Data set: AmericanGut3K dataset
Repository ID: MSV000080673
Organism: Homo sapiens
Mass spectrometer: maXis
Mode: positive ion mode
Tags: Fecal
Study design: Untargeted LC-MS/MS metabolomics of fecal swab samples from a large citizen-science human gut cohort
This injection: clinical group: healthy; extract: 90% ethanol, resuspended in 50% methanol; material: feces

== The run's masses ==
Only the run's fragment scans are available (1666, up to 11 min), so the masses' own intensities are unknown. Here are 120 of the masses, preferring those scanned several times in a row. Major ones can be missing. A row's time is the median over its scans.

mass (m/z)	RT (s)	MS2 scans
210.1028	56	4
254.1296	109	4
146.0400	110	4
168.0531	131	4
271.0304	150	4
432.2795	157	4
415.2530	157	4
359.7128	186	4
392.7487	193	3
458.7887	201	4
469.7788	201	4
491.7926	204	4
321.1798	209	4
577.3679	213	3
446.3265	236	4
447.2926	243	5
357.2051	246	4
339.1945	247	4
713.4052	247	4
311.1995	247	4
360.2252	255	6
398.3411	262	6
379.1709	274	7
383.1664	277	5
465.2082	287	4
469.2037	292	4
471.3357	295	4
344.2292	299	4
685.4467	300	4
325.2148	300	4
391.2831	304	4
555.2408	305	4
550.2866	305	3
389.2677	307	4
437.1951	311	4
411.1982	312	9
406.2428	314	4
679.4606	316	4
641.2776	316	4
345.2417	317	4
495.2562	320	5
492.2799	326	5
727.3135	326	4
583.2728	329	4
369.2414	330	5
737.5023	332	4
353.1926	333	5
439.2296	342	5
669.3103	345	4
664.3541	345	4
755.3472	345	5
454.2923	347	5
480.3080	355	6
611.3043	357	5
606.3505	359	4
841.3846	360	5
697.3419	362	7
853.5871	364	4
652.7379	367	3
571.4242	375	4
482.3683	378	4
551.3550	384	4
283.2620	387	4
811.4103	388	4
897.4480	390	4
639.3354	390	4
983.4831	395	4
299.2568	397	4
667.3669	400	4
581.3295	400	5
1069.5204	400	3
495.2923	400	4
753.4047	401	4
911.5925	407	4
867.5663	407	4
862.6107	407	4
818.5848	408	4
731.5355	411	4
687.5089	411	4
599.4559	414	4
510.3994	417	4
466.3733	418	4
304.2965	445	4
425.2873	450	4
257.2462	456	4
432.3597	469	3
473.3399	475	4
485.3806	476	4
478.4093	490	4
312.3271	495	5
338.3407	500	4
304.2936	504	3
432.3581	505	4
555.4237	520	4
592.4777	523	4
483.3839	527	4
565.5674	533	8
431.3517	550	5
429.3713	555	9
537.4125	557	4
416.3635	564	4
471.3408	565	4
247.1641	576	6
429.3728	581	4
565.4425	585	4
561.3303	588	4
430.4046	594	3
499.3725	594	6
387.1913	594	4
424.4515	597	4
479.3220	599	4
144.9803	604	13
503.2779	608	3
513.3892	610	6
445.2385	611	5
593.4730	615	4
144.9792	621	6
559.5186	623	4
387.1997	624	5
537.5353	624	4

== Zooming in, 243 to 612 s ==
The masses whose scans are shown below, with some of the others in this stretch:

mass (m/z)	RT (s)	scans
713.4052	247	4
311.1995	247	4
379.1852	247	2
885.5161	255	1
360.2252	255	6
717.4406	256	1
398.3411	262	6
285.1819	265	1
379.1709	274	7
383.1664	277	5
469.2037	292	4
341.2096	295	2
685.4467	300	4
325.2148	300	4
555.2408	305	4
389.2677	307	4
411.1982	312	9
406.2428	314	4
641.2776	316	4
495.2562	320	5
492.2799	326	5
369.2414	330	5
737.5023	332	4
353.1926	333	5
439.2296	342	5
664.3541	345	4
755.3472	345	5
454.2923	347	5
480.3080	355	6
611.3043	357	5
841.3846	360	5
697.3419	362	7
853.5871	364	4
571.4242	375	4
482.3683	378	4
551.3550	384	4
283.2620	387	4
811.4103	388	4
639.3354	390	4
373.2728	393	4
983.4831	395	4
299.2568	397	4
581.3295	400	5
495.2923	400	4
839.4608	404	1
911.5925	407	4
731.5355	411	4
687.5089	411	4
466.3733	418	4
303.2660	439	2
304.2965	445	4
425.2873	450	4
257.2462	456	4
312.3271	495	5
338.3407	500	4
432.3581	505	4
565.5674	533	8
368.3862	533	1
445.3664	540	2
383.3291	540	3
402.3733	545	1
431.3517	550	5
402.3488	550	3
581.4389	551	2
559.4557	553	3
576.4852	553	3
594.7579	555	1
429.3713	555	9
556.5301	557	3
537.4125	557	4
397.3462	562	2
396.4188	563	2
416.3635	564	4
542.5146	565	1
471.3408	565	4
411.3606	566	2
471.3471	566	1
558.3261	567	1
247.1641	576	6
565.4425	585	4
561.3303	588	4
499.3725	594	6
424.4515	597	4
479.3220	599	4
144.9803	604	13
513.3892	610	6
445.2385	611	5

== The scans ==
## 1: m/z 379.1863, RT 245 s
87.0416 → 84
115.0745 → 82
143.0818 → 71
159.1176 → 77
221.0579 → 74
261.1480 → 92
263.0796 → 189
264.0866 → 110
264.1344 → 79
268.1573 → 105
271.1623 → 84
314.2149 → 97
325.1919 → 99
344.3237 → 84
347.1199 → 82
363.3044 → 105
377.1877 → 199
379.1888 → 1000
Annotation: The ion is C22H28NaO4+. Another ion of the same compound would help confirm this.

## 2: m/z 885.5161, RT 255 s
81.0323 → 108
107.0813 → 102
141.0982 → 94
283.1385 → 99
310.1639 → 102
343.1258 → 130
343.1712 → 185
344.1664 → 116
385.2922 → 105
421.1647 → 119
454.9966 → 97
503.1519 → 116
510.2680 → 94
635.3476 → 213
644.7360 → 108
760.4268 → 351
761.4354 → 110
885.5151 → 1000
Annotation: By mass alone: 107.0813 C3H11N2O2+. No confident formula. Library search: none.

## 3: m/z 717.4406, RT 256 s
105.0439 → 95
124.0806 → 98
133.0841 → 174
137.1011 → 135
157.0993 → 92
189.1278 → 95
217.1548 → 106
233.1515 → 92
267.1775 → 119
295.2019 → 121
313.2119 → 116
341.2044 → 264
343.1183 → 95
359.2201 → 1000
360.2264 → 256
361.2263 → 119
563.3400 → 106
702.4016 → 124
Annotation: By mass alone: 105.0439 C6H5N2+. No confident formula. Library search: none.

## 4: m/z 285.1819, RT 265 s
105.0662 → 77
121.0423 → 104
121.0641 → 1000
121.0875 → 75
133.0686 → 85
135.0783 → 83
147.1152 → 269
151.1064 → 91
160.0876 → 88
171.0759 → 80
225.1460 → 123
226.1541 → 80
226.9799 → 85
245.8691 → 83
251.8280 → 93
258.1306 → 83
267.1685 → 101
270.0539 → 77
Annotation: Tentative composition C17H26NaO2+. A better scan would help confirm this.
Peak assignments: 121.0641: C8H9O+; 135.0783: C7H12NaO+

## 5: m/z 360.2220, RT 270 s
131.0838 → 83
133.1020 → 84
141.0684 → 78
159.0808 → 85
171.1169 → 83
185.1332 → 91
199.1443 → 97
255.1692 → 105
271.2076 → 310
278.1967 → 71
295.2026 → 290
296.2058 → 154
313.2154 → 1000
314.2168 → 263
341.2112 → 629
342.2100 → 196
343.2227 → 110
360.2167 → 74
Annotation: Neutral losses: H2O to 342.2100, CH2O2 + H2O to 296.2058. By mass alone: 171.1169 C13H15+. No confident formula. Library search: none.

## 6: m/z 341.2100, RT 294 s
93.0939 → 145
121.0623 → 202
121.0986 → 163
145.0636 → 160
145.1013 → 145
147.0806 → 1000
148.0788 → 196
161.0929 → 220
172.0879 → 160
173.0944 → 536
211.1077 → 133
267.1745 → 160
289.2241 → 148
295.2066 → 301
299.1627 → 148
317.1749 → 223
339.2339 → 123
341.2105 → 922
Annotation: Tentative composition C22H29O3+.

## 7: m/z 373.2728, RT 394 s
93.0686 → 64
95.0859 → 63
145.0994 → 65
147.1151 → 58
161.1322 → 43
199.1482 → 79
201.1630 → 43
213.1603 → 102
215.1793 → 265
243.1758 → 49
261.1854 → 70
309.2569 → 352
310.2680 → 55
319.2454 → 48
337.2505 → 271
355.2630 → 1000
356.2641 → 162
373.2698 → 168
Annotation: The ion is C24H37O3+. Likely class: Steroids and steroid derivatives.
Peak assignments: 95.0859: C7H11+; 161.1322: C12H17+; 199.1482: C15H19+; 201.1630: C15H21+; 215.1793: C16H23+; 261.1854: C17H25O2+; 309.2569: C23H33+; 337.2505: C24H33O+; 355.2630: C24H35O2+

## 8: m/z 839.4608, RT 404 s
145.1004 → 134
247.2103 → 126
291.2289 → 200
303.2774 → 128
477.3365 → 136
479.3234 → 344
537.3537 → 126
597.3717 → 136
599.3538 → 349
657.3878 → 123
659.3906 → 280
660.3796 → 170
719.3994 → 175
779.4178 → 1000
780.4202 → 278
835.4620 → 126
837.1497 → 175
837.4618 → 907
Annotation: By mass alone: 145.1004 C11H13+. No confident formula. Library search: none.

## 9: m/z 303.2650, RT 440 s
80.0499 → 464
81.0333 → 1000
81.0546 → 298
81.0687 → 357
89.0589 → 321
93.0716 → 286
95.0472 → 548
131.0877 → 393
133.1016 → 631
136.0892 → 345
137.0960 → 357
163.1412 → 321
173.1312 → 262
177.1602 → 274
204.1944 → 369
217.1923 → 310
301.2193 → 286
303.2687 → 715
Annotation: By mass alone: 89.0589 C4H9O2+, 80.0499 C5H6N+. Often a marker: 89.0589 (polyethylene glycol unit); isomers are possible. No confident formula. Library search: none.

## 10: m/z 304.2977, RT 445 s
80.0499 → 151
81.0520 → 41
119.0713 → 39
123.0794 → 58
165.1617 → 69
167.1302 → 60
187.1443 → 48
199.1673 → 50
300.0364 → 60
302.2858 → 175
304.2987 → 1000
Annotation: Tentative composition C21H38N+. A better scan would help confirm this.

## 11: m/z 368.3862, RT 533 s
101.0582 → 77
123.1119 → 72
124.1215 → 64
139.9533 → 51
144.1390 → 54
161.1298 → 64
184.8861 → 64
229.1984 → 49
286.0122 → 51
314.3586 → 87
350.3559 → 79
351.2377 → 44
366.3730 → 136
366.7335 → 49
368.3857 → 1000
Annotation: Tentative composition C24H50NO+. A better scan would help confirm this.

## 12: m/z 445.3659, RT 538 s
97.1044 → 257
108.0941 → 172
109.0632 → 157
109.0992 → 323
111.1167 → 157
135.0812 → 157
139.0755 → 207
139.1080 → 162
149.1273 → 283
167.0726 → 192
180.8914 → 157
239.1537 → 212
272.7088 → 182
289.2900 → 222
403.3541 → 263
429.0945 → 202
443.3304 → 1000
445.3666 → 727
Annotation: Tentative composition C29H49O3+. A better scan would help confirm this.

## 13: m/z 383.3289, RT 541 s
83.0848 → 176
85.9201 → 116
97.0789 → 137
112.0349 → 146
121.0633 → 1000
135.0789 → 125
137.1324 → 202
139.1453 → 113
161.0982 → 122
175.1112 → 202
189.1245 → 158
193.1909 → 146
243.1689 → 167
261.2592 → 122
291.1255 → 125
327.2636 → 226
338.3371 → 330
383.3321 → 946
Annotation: Tentative composition C27H43O+. A better scan would help confirm this. Much of the strong signal is not assigned to this ion.

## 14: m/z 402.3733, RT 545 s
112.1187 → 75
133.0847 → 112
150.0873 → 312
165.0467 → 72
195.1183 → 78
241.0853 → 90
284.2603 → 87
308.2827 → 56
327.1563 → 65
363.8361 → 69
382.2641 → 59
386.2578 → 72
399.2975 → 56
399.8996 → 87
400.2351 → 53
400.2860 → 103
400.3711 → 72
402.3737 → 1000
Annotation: Tentative composition C27H48NO+. A better scan would help confirm this.

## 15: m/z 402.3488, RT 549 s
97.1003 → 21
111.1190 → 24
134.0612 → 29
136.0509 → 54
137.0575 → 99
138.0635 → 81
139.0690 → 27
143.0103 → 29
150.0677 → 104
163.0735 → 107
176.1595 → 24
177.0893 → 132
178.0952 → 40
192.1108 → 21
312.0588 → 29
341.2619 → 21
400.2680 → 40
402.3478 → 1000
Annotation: By mass alone: 97.1003 C7H13+. No confident formula. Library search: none.

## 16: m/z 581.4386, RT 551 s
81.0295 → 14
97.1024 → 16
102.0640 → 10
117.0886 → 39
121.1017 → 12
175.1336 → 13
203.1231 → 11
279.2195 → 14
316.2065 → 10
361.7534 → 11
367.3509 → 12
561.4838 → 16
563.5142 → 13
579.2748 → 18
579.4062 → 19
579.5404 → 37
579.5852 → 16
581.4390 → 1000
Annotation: Tentative composition C32H62NaO7+. A better scan would help confirm this.

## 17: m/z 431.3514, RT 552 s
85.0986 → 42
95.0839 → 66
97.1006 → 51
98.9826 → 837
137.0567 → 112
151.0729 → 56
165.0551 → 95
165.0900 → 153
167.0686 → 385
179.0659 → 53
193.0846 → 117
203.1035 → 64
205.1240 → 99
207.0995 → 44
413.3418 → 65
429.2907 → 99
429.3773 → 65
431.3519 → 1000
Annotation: The ion is C28H47O3+. A better scan would help confirm this.

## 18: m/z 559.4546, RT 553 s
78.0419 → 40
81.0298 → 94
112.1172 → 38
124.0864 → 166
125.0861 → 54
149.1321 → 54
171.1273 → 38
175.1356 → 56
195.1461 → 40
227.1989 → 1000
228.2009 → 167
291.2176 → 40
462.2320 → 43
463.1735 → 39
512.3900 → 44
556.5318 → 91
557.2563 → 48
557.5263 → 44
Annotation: Tentative composition C32H63O7+.
Peak assignments: 149.1321: C11H17+; 227.1989: C14H27O2+; 291.2176: C15H31O5+

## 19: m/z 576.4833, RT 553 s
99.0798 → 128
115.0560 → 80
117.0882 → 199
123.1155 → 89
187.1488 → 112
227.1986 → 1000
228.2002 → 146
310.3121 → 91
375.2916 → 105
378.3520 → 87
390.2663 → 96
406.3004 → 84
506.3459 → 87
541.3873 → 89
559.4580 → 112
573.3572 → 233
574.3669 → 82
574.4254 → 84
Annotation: Tentative composition C32H66NO7+.
Peak assignments: 99.0798: C6H11O+; 187.1488: C14H19+; 227.1986: C14H27O2+; 559.4580: C32H63O7+

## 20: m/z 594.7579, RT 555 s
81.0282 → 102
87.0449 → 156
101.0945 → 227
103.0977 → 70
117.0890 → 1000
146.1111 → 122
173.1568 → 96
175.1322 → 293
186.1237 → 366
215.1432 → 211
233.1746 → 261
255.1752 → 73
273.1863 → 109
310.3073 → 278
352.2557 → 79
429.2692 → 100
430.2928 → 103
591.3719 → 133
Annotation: By mass alone: 103.0977 C3H11N4+. No confident formula. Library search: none.

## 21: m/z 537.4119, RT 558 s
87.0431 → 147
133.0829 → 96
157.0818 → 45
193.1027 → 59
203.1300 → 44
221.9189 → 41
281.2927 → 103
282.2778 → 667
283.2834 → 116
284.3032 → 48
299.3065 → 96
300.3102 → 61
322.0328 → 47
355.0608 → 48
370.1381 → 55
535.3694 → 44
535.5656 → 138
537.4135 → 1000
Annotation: Tentative composition C30H58NaO6+. Another ion of the same compound would help confirm this.

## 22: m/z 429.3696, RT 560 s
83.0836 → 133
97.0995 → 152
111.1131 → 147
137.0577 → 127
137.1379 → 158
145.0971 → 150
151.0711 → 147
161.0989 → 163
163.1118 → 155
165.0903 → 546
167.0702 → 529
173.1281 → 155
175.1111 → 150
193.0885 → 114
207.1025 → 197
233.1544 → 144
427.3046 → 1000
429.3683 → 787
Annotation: By mass alone: 163.1118 C11H15O+. No confident formula. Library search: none.

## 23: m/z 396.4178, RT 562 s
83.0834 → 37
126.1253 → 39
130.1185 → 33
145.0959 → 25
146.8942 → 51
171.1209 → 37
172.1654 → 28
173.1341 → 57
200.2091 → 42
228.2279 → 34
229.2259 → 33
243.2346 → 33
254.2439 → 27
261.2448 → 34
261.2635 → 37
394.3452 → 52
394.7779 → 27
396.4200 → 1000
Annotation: Tentative composition C26H54NO+. A better scan would help confirm this.

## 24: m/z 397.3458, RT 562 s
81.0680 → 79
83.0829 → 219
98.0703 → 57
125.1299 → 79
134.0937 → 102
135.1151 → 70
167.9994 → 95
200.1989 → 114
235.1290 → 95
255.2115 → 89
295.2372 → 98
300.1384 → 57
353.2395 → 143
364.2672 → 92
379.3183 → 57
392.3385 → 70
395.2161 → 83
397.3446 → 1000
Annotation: The ion is C28H45O+. A better scan would help confirm this.

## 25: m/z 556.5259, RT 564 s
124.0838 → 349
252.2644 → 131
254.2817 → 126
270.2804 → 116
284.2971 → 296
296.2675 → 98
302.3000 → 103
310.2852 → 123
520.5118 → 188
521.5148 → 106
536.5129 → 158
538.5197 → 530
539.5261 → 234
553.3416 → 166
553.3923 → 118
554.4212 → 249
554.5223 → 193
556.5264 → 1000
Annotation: The ion is C34H70NO4+. A better scan would help confirm this.

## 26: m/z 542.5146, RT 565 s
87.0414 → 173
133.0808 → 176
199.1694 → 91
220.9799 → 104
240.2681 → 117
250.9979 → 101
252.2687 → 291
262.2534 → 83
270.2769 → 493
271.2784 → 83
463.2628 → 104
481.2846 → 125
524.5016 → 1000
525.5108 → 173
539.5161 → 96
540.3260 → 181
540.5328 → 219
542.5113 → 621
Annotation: C33H68NO4+; most likely C33H67NO4 as [M+H]+. No structure assigned. Likely class: Sphingolipids.
Peak assignments: 199.1694: C12H23O2+; 240.2681: C16H34N+; 252.2687: C17H34N+; 262.2534: C18H32N+; 270.2769: C17H36NO+; 524.5016: C33H66NO3+; 542.5113: C33H68NO4+ precursor

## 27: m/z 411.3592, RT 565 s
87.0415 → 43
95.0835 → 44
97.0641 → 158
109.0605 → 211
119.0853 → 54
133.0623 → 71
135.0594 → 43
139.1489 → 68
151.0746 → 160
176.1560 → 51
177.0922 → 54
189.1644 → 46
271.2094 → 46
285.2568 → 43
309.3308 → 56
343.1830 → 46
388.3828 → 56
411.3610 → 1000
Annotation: Tentative composition C29H47O+. A better scan would help confirm this.

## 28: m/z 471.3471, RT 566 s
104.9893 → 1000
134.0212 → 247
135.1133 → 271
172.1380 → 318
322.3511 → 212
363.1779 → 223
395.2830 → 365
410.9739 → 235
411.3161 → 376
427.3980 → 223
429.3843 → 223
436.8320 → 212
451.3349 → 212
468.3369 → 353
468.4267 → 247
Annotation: Tentative composition C30H47O4+. A better scan would help confirm this.

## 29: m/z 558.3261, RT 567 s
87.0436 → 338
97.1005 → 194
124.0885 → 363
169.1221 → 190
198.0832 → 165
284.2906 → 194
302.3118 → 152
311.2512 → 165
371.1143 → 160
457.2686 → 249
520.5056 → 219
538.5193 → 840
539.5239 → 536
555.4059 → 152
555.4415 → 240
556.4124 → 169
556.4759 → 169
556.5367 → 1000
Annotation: By mass alone: 97.1005 C7H13+, 87.0436 C4H7O2+. No confident formula. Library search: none.

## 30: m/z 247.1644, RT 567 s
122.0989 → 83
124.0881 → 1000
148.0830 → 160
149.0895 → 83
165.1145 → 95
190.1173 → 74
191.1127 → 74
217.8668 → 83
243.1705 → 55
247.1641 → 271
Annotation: Tentative composition C11H23N2O4+. A better scan would help confirm this.

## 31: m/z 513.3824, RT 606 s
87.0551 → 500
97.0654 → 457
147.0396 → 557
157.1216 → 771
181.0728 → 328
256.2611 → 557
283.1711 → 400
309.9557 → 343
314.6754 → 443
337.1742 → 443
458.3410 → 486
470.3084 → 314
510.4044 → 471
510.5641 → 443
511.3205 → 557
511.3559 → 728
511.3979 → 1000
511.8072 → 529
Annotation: By mass alone: 97.0654 C6H9O+, 87.0551 C3H7N2O+. No confident formula. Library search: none.

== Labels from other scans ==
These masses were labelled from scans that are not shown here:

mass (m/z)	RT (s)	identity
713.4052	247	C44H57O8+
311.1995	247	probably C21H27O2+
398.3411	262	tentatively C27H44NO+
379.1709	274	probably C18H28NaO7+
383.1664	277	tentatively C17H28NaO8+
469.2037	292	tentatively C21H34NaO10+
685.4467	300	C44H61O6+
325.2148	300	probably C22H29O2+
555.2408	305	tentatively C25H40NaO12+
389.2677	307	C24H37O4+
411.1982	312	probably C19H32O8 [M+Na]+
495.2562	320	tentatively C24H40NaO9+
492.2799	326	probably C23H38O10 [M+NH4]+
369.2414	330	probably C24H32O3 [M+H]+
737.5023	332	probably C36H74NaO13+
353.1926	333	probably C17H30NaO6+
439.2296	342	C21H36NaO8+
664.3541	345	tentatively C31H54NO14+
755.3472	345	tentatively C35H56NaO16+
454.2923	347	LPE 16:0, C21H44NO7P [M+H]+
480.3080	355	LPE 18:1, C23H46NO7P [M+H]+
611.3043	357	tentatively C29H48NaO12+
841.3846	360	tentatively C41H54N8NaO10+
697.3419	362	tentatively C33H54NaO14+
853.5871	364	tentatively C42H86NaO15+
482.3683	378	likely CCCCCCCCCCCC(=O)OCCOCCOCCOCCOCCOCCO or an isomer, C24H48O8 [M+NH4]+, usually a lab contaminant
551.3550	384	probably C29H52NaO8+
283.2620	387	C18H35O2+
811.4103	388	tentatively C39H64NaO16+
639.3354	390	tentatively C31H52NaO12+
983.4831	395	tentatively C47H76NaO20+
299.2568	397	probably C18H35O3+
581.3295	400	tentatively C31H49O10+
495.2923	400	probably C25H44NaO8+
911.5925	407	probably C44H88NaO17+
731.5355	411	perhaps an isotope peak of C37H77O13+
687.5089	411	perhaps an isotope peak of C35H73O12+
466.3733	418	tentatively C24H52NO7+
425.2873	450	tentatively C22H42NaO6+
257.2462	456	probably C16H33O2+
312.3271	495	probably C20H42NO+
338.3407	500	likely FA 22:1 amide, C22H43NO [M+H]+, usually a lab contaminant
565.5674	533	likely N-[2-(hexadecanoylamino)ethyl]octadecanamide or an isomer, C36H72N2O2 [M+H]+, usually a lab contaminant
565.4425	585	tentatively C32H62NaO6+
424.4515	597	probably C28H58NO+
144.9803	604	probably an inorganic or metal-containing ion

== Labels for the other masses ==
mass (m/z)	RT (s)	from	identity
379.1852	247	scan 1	probably C22H28NaO4+
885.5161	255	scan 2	unlabelled
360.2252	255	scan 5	unlabelled
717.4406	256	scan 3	unlabelled
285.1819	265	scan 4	tentatively C17H26NaO2+
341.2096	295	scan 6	tentatively C22H29O3+
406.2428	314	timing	probably [M+NH4]+ of the molecule that gives 411.1982 (C19H32O8)
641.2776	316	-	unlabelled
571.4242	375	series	probably an ethoxylated polymer, one of a series with steps of C2H4O
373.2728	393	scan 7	C24H37O3+
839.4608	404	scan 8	unlabelled
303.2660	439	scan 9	unlabelled
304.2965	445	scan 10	tentatively C21H38N+
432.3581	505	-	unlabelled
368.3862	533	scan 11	tentatively C24H50NO+
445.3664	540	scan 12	tentatively C29H49O3+
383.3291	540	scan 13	tentatively C27H43O+ (the spectrum may be mixed)
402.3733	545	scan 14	tentatively C27H48NO+
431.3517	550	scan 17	probably C28H47O3+
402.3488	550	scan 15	unlabelled
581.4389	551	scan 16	tentatively C32H62NaO7+
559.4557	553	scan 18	tentatively C32H63O7+
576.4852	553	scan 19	tentatively C32H66NO7+
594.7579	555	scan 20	unlabelled
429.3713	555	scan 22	unlabelled
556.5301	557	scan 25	probably C34H70NO4+
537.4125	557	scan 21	tentatively C30H58NaO6+
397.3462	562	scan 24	probably C28H45O+
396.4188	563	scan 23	tentatively C26H54NO+
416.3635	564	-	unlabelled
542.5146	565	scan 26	probably C33H67NO4 [M+H]+
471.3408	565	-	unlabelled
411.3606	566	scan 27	tentatively C29H47O+
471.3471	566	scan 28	tentatively C30H47O4+
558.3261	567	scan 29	unlabelled
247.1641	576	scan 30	tentatively C11H23N2O4+
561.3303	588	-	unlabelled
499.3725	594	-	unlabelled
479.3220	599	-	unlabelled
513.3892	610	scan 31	unlabelled
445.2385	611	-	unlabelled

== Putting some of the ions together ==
- At 312 s, 2 masses probably come from one molecule, C19H32O8: 411.1982 [M+Na]+ and 406.2428 [M+NH4]+.